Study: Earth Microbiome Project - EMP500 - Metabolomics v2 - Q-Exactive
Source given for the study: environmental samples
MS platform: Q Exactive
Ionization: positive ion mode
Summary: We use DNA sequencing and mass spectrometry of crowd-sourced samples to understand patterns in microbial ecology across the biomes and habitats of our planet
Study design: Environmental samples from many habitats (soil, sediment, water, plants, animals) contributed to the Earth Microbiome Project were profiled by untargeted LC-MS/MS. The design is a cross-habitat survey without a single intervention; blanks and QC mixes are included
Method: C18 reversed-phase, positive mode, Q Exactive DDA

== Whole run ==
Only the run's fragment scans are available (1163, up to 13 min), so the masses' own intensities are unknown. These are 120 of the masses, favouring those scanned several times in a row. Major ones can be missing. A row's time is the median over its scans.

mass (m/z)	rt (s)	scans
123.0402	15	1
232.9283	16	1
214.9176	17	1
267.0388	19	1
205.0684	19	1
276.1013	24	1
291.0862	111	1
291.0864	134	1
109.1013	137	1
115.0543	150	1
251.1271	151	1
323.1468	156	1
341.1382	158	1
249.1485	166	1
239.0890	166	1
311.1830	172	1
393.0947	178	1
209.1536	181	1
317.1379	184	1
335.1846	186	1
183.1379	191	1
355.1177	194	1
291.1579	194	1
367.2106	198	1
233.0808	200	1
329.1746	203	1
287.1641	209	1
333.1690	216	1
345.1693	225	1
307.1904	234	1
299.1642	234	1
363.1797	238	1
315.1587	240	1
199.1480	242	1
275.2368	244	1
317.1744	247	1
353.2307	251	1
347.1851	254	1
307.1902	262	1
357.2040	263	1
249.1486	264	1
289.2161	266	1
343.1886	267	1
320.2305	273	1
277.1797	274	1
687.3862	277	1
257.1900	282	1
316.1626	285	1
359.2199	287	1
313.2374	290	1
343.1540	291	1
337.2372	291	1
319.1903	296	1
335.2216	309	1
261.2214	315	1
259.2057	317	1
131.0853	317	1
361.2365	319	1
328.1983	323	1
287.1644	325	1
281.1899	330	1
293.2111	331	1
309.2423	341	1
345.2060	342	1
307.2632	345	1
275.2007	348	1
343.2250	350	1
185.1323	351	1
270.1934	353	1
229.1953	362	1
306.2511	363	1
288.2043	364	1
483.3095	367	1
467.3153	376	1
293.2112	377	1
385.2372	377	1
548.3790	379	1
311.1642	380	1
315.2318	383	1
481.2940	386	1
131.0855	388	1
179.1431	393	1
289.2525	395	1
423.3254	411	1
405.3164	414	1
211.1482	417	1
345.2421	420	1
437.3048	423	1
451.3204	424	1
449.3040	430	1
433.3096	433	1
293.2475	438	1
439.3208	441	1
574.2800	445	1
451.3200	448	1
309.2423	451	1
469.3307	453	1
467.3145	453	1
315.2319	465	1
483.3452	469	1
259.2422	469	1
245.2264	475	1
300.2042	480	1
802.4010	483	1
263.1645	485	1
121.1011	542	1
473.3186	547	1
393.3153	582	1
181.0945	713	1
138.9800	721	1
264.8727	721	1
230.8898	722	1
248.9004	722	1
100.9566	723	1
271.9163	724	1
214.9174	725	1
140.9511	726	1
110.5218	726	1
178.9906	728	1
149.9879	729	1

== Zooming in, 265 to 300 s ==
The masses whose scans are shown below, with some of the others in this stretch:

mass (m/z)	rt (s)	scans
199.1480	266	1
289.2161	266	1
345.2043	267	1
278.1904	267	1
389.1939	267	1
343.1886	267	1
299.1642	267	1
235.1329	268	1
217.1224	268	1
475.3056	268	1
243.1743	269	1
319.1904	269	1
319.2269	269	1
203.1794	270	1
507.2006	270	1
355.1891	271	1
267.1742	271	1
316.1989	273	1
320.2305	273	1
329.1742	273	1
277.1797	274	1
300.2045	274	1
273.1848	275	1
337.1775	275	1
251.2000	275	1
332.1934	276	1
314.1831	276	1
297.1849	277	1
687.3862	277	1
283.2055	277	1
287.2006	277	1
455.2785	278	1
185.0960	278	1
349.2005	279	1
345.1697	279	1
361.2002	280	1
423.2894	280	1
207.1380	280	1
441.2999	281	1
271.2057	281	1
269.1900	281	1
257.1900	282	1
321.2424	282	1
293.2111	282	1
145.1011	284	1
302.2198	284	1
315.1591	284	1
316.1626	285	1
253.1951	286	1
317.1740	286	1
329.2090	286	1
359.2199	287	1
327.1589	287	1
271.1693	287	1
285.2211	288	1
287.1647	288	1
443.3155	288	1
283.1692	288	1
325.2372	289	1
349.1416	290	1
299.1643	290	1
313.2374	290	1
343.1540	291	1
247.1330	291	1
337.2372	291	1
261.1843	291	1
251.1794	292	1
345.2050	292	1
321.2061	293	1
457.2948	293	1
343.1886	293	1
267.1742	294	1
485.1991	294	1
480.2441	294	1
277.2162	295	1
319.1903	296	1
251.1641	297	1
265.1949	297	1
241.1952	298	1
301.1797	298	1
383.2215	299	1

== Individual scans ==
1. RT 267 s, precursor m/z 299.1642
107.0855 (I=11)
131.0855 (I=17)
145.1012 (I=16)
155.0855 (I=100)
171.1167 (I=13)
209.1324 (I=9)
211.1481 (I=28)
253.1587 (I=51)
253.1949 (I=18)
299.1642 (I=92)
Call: Ion formula C19H23O3+; adduct and structure open.
Assigned peaks: 107.0855: C8H11+; 155.0855: C12H11+; 209.1324: C16H17+ (loss of C3H6O3); 211.1481: C16H19+ (loss of C3H4O3); 253.1587: C18H21O+ (loss of CH2O2); 299.1642: precursor

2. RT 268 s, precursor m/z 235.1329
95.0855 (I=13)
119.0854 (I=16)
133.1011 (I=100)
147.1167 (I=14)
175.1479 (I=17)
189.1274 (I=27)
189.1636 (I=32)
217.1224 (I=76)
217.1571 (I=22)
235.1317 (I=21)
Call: Ion formula C14H19O3+; adduct and structure open.
Assigned peaks: 95.0855: C7H11+; 119.0854: C9H11+; 189.1274: C13H17O+ (loss of CH2O2); 217.1224: C14H17O2+ (loss of H2O); 235.1317: precursor

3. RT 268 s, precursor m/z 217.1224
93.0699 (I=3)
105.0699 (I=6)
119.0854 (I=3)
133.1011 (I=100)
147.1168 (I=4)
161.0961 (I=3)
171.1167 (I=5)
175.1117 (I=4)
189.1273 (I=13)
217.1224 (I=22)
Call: Ion formula C14H17O2+; adduct and structure open.
Assigned peaks: 105.0699: C8H9+; 189.1273: C13H17O+ (loss of CO); 217.1224: precursor

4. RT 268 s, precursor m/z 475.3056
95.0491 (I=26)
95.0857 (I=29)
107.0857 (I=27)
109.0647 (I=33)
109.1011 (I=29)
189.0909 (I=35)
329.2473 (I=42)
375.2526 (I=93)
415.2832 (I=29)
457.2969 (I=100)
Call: Ion formula C28H43O6+; adduct and structure open.
Assigned peaks: 95.0491: C6H7O+; 95.0857: C7H11+; 107.0857: C8H11+; 109.0647: C7H9O+; 109.1011: C8H13+; 189.0909: C12H13O2+; 329.2473: C22H33O2+; 375.2526: C23H35O4+; 415.2832: C26H39O4+ (loss of C2H4O2)

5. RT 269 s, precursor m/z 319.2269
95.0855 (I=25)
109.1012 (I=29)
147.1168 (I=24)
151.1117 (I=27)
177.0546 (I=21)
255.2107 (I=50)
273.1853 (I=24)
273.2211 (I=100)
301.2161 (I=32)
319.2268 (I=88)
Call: Ion formula C20H31O3+; adduct and structure open.
Assigned peaks: 95.0855: C7H11+; 109.1012: C8H13+; 151.1117: C10H15O+; 177.0546: C10H9O3+; 255.2107: C19H27+ (loss of CH2O2 + H2O); 273.1853: C18H25O2+ (loss of C2H6O); 273.2211: C19H29O+ (loss of CH2O2); 301.2161: C20H29O2+ (loss of H2O); 319.2268: precursor

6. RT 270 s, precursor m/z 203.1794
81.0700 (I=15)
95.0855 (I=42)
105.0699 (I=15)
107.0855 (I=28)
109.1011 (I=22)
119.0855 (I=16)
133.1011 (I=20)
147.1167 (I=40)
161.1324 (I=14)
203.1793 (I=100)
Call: Ion formula C15H23+; adduct and structure open.
Assigned peaks: 81.0700: C6H9+; 95.0855: C7H11+; 105.0699: C8H9+ (loss of C7H14); 107.0855: C8H11+ (loss of C7H12); 109.1011: C8H13+ (loss of C7H10); 119.0855: C9H11+ (loss of C6H12); 161.1324: C12H17+ (loss of C3H6); 203.1793: precursor

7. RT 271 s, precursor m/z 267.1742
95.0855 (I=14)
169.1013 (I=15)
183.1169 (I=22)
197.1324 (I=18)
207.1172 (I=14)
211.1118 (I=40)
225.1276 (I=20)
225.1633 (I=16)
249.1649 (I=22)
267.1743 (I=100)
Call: Ion formula C19H23O+; adduct and structure open.
Assigned peaks: 95.0855: C7H11+; 169.1013: C13H13+ (loss of C6H10O); 183.1169: C14H15+ (loss of C5H8O); 197.1324: C15H17+ (loss of C4H6O); 207.1172: C16H15+ (loss of C3H8O); 211.1118: C15H15O+ (loss of C4H8); 225.1276: C16H17O+ (loss of C3H6); 225.1633: C17H21+ (loss of C2H2O); 267.1743: precursor

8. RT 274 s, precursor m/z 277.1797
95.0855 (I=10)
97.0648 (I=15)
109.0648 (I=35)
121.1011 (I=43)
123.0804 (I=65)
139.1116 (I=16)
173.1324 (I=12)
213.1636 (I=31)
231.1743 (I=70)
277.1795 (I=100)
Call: Ion formula C17H25O3+; adduct and structure open.
Ranked candidates for C17H24O3 [M+H]+: 13-Keto-8(14)-Podocarpen-18-oic acid, CC1(C(=O)O)CCCC2(C)C3CCC(=O)C=C3CCC12 44%; none of these 56%
Assigned peaks: 95.0855: C7H11+; 97.0648: C6H9O+; 109.0648: C7H9O+; 123.0804: C8H11O+; 139.1116: C9H15O+; 213.1636: C16H21+ (loss of CH2O2 + H2O); 231.1743: C16H23O+ (loss of CH2O2); 277.1795: precursor

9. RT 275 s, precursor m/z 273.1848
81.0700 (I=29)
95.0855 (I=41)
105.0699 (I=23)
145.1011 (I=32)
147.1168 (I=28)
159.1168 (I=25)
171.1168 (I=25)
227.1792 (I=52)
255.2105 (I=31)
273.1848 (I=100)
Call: Ion formula C18H25O2+; adduct and structure open.
Assigned peaks: 81.0700: C6H9+; 95.0855: C7H11+; 105.0699: C8H9+; 227.1792: C17H23+ (loss of CH2O2); 273.1848: precursor

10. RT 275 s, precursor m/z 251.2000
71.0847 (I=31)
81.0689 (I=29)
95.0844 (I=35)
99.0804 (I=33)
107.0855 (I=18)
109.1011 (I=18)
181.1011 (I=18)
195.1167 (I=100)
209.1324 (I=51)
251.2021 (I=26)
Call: Ion formula probably C16H27O2+.
Assigned peaks: 71.0847: C5H11+; 81.0689: C6H9+; 99.0804: C6H11O+; 107.0855: C8H11+; 109.1011: C8H13+; 251.2021: precursor

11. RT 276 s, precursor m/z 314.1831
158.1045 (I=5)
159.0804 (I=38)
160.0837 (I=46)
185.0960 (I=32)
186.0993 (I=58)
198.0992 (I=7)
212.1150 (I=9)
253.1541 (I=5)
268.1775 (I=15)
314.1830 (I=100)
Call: Ion formula C20H25O3+; adduct and structure open. The selected precursor is its M+1 isotope peak.

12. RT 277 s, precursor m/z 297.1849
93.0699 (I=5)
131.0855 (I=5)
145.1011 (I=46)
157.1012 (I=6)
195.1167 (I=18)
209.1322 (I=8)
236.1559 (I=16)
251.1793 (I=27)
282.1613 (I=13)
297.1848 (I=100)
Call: Ion formula C20H25O2+; adduct and structure open.
Assigned peaks: 93.0699: C7H9+; 195.1167: C15H15+; 209.1322: C16H17+ (loss of C4H8O2); 236.1559: C18H20+•; 251.1793: C19H23+ (loss of CH2O2); 282.1613: C19H22O2+•; 297.1848: precursor

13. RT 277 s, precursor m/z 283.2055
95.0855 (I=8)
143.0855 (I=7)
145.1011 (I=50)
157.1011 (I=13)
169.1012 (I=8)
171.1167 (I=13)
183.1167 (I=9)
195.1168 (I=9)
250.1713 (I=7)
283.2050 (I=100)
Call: Ion formula C20H27O+; adduct and structure open.
Assigned peaks: 95.0855: C7H11+; 143.0855: C11H11+; 169.1012: C13H13+; 183.1167: C14H15+; 195.1168: C15H15+ (loss of C5H12O); 250.1713: C19H22+•; 283.2050: precursor

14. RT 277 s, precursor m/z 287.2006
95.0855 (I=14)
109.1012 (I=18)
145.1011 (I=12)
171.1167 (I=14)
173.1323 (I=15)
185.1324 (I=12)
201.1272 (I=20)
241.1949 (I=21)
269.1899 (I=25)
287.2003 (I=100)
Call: Ion formula C19H27O2+; adduct and structure open.
Assigned peaks: 95.0855: C7H11+; 109.1012: C8H13+; 185.1324: C14H17+; 201.1272: C14H17O+ (loss of C5H10O); 241.1949: C18H25+ (loss of CH2O2); 269.1899: C19H25O+ (loss of H2O); 287.2003: precursor

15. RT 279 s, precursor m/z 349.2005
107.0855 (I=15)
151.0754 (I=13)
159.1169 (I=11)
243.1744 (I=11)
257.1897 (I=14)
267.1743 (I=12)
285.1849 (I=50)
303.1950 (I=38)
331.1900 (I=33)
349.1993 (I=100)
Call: C20H29O5+; most likely C20H28O5 as [M+H]+. No structure assigned.
Assigned peaks: 107.0855: C8H11+; 151.0754: C9H11O2+; 243.1744: C17H23O+; 257.1897: C18H25O+ (loss of C2H4O4); 267.1743: C19H23O+; 285.1849: C19H25O2+ (loss of CH2O2 + H2O); 303.1950: C19H27O3+ (loss of CH2O2); 331.1900: C20H27O4+ (loss of H2O); 349.1993: precursor

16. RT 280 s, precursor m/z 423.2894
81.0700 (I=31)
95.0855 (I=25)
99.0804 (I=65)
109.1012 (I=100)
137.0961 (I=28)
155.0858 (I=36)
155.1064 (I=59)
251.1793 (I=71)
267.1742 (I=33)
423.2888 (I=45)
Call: Ion formula C28H39O3+; adduct and structure open.
Assigned peaks: 81.0700: C6H9+; 95.0855: C7H11+; 99.0804: C6H11O+; 109.1012: C8H13+; 137.0961: C9H13O+; 155.0858: C12H11+; 155.1064: C9H15O2+; 251.1793: C19H23+; 267.1742: C19H23O+; 423.2888: precursor

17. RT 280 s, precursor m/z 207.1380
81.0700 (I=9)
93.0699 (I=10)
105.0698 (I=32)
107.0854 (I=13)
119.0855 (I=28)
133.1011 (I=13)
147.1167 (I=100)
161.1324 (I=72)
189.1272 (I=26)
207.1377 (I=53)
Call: Ion formula C13H19O2+; adduct and structure open.
Assigned peaks: 81.0700: C6H9+; 93.0699: C7H9+; 105.0698: C8H9+; 107.0854: C8H11+; 119.0855: C9H11+ (loss of C4H8O2); 161.1324: C12H17+ (loss of CH2O2); 189.1272: C13H17O+ (loss of H2O); 207.1377: precursor

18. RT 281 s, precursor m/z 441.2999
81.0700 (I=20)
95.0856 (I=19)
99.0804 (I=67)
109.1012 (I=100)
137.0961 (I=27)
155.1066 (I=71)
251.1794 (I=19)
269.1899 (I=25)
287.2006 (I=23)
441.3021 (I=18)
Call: Ion formula C28H41O4+; adduct and structure open.
Assigned peaks: 81.0700: C6H9+; 95.0856: C7H11+; 99.0804: C6H11O+; 109.1012: C8H13+; 137.0961: C9H13O+; 155.1066: C9H15O2+; 251.1794: C19H23+; 269.1899: C19H25O+; 287.2006: C19H27O2+; 441.3021: precursor

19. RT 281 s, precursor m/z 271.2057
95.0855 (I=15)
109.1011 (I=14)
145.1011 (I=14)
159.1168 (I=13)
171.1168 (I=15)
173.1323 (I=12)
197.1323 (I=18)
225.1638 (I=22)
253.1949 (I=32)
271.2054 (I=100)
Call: Ion formula C19H27O+; adduct and structure open.
Assigned peaks: 95.0855: C7H11+; 109.1011: C8H13+; 197.1323: C15H17+ (loss of C4H10O); 225.1638: C17H21+ (loss of C2H6O); 253.1949: C19H25+ (loss of H2O); 271.2054: precursor

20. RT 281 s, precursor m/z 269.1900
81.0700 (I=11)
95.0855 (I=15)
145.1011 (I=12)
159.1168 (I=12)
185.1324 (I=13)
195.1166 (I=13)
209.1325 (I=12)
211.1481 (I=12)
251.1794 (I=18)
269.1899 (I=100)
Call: Ion formula C19H25O+; adduct and structure open.
Assigned peaks: 81.0700: C6H9+; 95.0855: C7H11+; 185.1324: C14H17+ (loss of C5H8O); 195.1166: C15H15+ (loss of C4H10O); 209.1325: C16H17+ (loss of C3H8O); 211.1481: C16H19+ (loss of C3H6O); 251.1794: C19H23+ (loss of H2O); 269.1899: precursor

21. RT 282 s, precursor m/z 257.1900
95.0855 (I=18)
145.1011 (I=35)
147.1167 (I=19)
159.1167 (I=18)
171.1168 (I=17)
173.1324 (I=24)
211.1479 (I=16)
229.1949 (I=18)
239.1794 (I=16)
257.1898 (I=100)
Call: Ion formula C18H25O+; adduct and structure open.
Assigned peaks: 95.0855: C7H11+; 211.1479: C16H19+ (loss of C2H6O); 229.1949: C17H25+ (loss of CO); 239.1794: C18H23+ (loss of H2O); 257.1898: precursor

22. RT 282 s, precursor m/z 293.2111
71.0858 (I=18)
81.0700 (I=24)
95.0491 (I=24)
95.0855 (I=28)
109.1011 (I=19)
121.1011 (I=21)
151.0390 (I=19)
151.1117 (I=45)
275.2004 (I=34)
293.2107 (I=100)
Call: Ion formula C18H29O3+; adduct and structure open.
Assigned peaks: 71.0858: C5H11+; 81.0700: C6H9+; 95.0491: C6H7O+; 95.0855: C7H11+; 109.1011: C8H13+; 151.0390: C8H7O3+; 151.1117: C10H15O+; 275.2004: C18H27O2+ (loss of H2O); 293.2107: precursor

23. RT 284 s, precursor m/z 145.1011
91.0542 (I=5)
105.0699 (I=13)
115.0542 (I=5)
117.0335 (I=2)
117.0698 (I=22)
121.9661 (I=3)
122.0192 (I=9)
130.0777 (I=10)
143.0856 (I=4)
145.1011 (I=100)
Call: Ion formula C11H13+; adduct and structure open.
Assigned peaks: 91.0542: C7H7+ (loss of C4H6); 105.0699: C8H9+ (loss of C3H4); 115.0542: C9H7+ (loss of C2H6); 117.0698: C9H9+ (loss of C2H4); 130.0777: C10H10+•

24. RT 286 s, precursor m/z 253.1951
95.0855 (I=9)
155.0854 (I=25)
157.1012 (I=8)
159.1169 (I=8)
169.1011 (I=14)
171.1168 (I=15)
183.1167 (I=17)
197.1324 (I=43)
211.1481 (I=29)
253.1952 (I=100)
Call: Ion formula C19H25+; adduct and structure open.
Assigned peaks: 95.0855: C7H11+; 155.0854: C12H11+ (loss of C7H14); 169.1011: C13H13+ (loss of C6H12); 183.1167: C14H15+ (loss of C5H10); 197.1324: C15H17+ (loss of C4H8); 211.1481: C16H19+ (loss of C3H6); 253.1952: precursor

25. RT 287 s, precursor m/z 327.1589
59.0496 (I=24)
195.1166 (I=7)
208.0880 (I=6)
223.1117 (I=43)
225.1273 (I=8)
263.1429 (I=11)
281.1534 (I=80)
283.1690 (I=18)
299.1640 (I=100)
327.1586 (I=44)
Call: Ion formula C20H23O4+; adduct and structure open.
Ranked candidates: CC12CCCC3(C)C1=C(OC2=O)C(=O)c1cc(C(C)(C)O)ccc13 as [M+H]+ 32%; Cc1c2c3c(cc(=O)c1C)CCC14C(=O)OC(CC1C)C(C2)C34O as [M+H]+ 6%; CC1(C(=O)O)CCCC2(C)C1=C(O)C(=O)c1cc(C(C)(C)O)ccc12 as [M+H-H2O]+ 5%; Cc1cc(=O)c(C)c2c3c1CC1C4CC(C)C(CC2)(C(=O)O4)C31O as [M+H]+ 5%; none of these 52%
Assigned peaks: 59.0496: C3H7O+; 195.1166: C15H15+; 223.1117: C16H15O+; 225.1273: C16H17O+; 263.1429: C19H19O+ (loss of CH2O2 + H2O); 281.1534: C19H21O2+ (loss of CH2O2); 283.1690: C19H23O2+ (loss of CO2); 299.1640: C19H23O3+ (loss of CO); 327.1586: precursor

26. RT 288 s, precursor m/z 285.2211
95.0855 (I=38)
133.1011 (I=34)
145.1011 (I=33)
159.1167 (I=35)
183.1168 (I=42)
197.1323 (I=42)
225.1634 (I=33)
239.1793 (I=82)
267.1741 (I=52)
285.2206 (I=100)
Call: Ion formula C20H29O+; adduct and structure open.
Assigned peaks: 95.0855: C7H11+; 183.1168: C14H15+; 197.1323: C15H17+ (loss of C5H12O); 225.1634: C17H21+ (loss of C3H8O); 239.1793: C18H23+ (loss of C2H6O); 285.2206: precursor

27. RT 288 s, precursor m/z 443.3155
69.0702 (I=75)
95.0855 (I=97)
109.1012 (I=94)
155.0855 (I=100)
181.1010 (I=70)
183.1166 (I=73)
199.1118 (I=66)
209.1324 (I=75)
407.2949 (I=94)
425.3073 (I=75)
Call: Ion formula C28H43O4+; adduct and structure open. Likely class: Steroids and steroid derivatives.
Assigned peaks: 69.0702: C5H9+; 95.0855: C7H11+; 109.1012: C8H13+; 155.0855: C12H11+; 181.1010: C14H13+; 183.1166: C14H15+; 199.1118: C14H15O+; 209.1324: C16H17+; 407.2949: C28H39O2+ (loss of 2 H2O)

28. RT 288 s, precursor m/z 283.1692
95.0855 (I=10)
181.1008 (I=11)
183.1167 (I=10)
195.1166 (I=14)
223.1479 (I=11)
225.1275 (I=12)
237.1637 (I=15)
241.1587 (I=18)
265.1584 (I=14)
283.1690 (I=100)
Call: Ion formula C19H23O2+; adduct and structure open.
Assigned peaks: 95.0855: C7H11+; 181.1008: C14H13+; 183.1167: C14H15+; 195.1166: C15H15+ (loss of C4H8O2); 223.1479: C17H19+ (loss of C2H4O2); 225.1275: C16H17O+ (loss of C3H6O); 237.1637: C18H21+ (loss of CH2O2); 241.1587: C17H21O+ (loss of C2H2O); 265.1584: C19H21O+ (loss of H2O); 283.1690: precursor

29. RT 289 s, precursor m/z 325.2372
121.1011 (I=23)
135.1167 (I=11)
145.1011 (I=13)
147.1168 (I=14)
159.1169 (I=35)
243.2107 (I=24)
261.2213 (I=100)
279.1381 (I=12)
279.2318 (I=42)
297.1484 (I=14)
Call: C19H33O4+; most likely C19H32O4 as [M+H]+. No structure assigned.
Assigned peaks: 243.2107: C18H27+; 261.2213: C18H29O+ (loss of CH2O2 + H2O); 279.2318: C18H31O2+ (loss of CH2O2)

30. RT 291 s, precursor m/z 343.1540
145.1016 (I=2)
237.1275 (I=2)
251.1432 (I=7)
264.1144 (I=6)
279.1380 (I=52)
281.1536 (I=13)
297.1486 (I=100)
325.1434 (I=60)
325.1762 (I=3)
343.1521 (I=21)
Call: Ion formula C20H23O5+; adduct and structure open.
Assigned peaks: 251.1432: C18H19O+ (loss of C2H4O4); 279.1380: C19H19O2+ (loss of CH2O2 + H2O); 281.1536: C19H21O2+ (loss of CH2O3); 297.1486: C19H21O3+ (loss of CH2O2); 325.1434: C20H21O4+ (loss of H2O); 343.1521: precursor

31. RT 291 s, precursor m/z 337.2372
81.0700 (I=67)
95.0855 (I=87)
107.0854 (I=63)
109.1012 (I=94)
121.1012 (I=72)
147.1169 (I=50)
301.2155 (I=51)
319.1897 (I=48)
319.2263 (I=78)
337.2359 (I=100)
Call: Ion formula C20H33O4+; adduct and structure open.
Assigned peaks: 81.0700: C6H9+; 95.0855: C7H11+; 107.0854: C8H11+; 109.1012: C8H13+; 301.2155: C20H29O2+ (loss of 2 H2O); 319.2263: C20H31O3+ (loss of H2O); 337.2359: precursor

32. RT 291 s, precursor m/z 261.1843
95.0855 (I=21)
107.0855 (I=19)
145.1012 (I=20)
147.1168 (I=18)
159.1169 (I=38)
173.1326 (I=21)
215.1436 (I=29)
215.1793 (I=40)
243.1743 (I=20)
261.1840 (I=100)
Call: Ion formula C17H25O2+; adduct and structure open.
Assigned peaks: 95.0855: C7H11+; 107.0855: C8H11+; 215.1436: C15H19O+ (loss of C2H6O); 215.1793: C16H23+ (loss of CH2O2); 243.1743: C17H23O+ (loss of H2O); 261.1840: precursor

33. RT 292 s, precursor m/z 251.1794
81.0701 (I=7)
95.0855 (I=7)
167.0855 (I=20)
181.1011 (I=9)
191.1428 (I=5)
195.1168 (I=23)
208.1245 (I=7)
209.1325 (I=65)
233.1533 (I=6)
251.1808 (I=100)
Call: Ion formula C19H23+; adduct and structure open.
Assigned peaks: 81.0701: C6H9+; 95.0855: C7H11+; 167.0855: C13H11+ (loss of C6H12); 181.1011: C14H13+ (loss of C5H10); 195.1168: C15H15+ (loss of C4H8); 208.1245: C16H16+•; 209.1325: C16H17+ (loss of C3H6); 251.1808: precursor

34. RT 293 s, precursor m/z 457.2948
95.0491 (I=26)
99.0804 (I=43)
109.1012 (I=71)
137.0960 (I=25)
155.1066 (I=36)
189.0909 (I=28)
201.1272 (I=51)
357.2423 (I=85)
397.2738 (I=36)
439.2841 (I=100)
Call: Ion formula C28H41O5+; adduct and structure open.
Assigned peaks: 95.0491: C6H7O+; 99.0804: C6H11O+; 109.1012: C8H13+; 137.0960: C9H13O+; 155.1066: C9H15O2+; 189.0909: C12H13O2+; 201.1272: C14H17O+; 357.2423: C23H33O3+; 397.2738: C26H37O3+ (loss of C2H4O2); 439.2841: C28H39O4+ (loss of H2O)

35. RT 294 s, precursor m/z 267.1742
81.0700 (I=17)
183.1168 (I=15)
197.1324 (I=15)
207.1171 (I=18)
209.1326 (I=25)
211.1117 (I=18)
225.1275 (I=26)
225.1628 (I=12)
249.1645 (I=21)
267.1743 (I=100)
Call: Ion formula C19H23O+; adduct and structure open.
Assigned peaks: 81.0700: C6H9+; 183.1168: C14H15+ (loss of C5H8O); 197.1324: C15H17+ (loss of C4H6O); 207.1171: C16H15+ (loss of C3H8O); 209.1326: C16H17+ (loss of C3H6O); 211.1117: C15H15O+ (loss of C4H8); 225.1275: C16H17O+ (loss of C3H6); 225.1628: C17H21+ (loss of C2H2O); 249.1645: C19H21+ (loss of H2O); 267.1743: precursor

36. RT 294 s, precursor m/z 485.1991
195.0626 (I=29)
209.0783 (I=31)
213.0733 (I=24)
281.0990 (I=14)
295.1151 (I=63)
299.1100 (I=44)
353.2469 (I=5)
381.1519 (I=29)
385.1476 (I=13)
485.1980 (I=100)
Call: C21H34NaO11+; most likely C21H34O11 as [M+Na]+. No structure assigned. Likely class: Carboxylic acids and derivatives.
Ranked candidates for C21H34O11 [M+Na]+: COC(=O)CC(C)OC(=O)CC(C)OC(=O)CC(C)OC(=O)CC(C)OC(=O)CC(C)O (in silico) 23%; none of these 77%
Assigned peaks: 195.0626: C8H12NaO4+; 209.0783: C9H14NaO4+; 213.0733: C8H14NaO5+; 281.0990: C12H18NaO6+; 295.1151: C13H20NaO6+; 299.1100: C12H20NaO7+; 381.1519: C17H26NaO8+; 385.1476: C16H26NaO9+; 485.1980: precursor

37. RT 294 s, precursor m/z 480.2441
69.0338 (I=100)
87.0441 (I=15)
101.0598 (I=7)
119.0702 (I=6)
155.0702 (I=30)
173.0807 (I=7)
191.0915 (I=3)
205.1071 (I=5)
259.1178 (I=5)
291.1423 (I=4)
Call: Comes out with scan 36, and together they fit one molecule, C21H34O11, as [M+Na]+ there and [M+NH4]+ here. That would make the ion C21H38NO11+.
Ranked candidates for C21H34O11 [M+NH4]+: COC(=O)CC(C)OC(=O)CC(C)OC(=O)CC(C)OC(=O)CC(C)OC(=O)CC(C)O (in silico) 20%; none of these 80%
Assigned peaks: 69.0338: C4H5O+; 87.0441: C4H7O2+; 101.0598: C5H9O2+; 119.0702: C5H11O3+; 155.0702: C8H11O3+; 173.0807: C8H13O4+; 205.1071: C9H17O5+; 259.1178: C12H19O6+

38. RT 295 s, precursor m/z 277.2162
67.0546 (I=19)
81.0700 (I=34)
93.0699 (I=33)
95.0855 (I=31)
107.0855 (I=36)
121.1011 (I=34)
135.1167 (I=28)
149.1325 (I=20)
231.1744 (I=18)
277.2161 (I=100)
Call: Ion formula C18H29O2+; adduct and structure open.
Assigned peaks: 67.0546: C5H7+; 81.0700: C6H9+; 93.0699: C7H9+; 95.0855: C7H11+; 107.0855: C8H11+; 149.1325: C11H17+; 231.1744: C16H23O+ (loss of C2H6O); 277.2161: precursor

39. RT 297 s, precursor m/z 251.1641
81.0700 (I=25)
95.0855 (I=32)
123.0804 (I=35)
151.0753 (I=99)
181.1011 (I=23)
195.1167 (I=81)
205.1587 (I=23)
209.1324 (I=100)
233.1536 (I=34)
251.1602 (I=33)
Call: C15H23O3+; most likely C15H22O3 as [M+H]+. No structure assigned.
Assigned peaks: 81.0700: C6H9+; 95.0855: C7H11+; 123.0804: C8H11O+; 151.0753: C9H11O2+; 181.1011: C14H13+; 205.1587: C14H21O+ (loss of CH2O2); 233.1536: C15H21O2+ (loss of H2O)

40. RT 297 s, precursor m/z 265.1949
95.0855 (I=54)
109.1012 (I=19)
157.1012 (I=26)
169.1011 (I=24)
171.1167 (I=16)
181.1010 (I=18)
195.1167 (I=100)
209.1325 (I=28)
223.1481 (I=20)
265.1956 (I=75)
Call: Ion formula C20H25+; adduct and structure open.
Ranked candidates for C20H28O2 [M+H-2H2O]+: C=C(C)c1ccc2c(c1)C(O)CC1C(C)(CO)CCCC21C 13%; none of these 87%
Assigned peaks: 95.0855: C7H11+; 109.1012: C8H13+; 169.1011: C13H13+ (loss of C7H12); 181.1010: C14H13+ (loss of C6H12); 195.1167: C15H15+ (loss of C5H10); 209.1325: C16H17+ (loss of C4H8); 223.1481: C17H19+ (loss of C3H6); 265.1956: precursor

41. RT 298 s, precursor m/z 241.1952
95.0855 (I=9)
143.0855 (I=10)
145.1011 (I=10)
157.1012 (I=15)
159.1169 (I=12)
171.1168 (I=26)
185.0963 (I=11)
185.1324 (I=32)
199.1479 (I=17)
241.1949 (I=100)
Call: Ion formula C18H25+; adduct and structure open.
Assigned peaks: 95.0855: C7H11+; 143.0855: C11H11+ (loss of C7H14); 185.1324: C14H17+ (loss of C4H8); 199.1479: C15H19+ (loss of C3H6); 241.1949: precursor

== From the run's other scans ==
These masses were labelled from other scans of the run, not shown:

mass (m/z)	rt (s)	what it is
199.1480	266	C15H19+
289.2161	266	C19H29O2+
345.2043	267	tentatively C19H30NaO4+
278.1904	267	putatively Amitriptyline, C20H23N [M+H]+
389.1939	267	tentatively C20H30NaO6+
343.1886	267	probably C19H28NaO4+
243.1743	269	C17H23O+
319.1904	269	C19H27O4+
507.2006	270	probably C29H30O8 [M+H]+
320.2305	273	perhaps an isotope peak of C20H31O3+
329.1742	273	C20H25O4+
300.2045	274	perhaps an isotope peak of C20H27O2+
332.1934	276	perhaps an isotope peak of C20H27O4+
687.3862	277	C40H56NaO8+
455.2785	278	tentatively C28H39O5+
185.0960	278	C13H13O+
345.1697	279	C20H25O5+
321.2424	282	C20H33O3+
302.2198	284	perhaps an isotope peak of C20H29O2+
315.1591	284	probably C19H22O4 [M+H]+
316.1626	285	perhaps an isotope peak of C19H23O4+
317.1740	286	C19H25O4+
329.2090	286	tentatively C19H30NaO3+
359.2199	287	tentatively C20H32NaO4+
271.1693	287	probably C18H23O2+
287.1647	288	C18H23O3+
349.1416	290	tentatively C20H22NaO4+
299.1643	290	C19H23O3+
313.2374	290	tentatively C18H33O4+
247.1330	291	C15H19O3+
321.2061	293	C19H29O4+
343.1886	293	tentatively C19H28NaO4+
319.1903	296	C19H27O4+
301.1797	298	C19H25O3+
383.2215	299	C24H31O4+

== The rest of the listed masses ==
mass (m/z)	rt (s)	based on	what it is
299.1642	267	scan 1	C19H23O3+
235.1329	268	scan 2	C14H19O3+
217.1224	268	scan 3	C14H17O2+
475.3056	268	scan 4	C28H43O6+
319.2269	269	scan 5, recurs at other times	C20H31O3+ (perhaps background, or a peak's tail)
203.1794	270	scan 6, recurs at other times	C15H23+ (perhaps background, or a peak's tail)
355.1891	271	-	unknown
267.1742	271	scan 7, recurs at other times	C19H23O+ (perhaps background, or a peak's tail)
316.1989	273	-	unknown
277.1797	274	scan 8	C17H25O3+
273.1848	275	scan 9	C18H25O2+
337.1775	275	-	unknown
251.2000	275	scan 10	tentatively C16H27O2+
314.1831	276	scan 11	perhaps an isotope peak of C20H25O3+
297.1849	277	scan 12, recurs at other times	C20H25O2+ (perhaps background, or a peak's tail)
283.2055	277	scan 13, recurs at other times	C20H27O+ (perhaps background, or a peak's tail)
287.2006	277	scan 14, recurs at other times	C19H27O2+ (perhaps background, or a peak's tail)
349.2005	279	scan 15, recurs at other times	probably C20H28O5 [M+H]+ (perhaps background, or a peak's tail)
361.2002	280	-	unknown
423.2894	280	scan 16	C28H39O3+
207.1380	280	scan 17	C13H19O2+
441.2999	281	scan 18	C28H41O4+
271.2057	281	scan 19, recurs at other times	C19H27O+ (perhaps background, or a peak's tail)
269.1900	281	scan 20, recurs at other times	C19H25O+ (perhaps background, or a peak's tail)
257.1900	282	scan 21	C18H25O+
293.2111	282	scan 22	C18H29O3+
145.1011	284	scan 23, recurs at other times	C11H13+ (perhaps background, or a peak's tail)
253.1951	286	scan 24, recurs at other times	C19H25+ (perhaps background, or a peak's tail)
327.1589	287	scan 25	C20H23O4+
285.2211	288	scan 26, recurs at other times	C20H29O+ (perhaps background, or a peak's tail)
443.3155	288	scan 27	C28H43O4+
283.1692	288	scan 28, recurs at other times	C19H23O2+ (perhaps background, or a peak's tail)
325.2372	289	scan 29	probably C19H32O4 [M+H]+
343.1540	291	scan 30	C20H23O5+
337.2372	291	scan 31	C20H33O4+
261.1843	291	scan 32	C17H25O2+
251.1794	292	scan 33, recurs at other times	C19H23+ (perhaps background, or a peak's tail)
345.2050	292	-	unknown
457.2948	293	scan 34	C28H41O5+
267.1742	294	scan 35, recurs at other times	C19H23O+ (perhaps background, or a peak's tail)
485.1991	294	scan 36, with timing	probably [M+Na]+ of the molecule that gives 480.2441 (C21H34O11)
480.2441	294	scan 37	probably C21H34O11 [M+NH4]+
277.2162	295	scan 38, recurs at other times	C18H29O2+ (perhaps background, or a peak's tail)
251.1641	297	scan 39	probably C15H22O3 [M+H]+
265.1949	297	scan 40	C20H25+
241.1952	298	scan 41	C18H25+

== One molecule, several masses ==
- At 294 s, 2 masses probably come from one molecule, C21H34O11: 480.2441 [M+NH4]+ and 485.1991 [M+Na]+.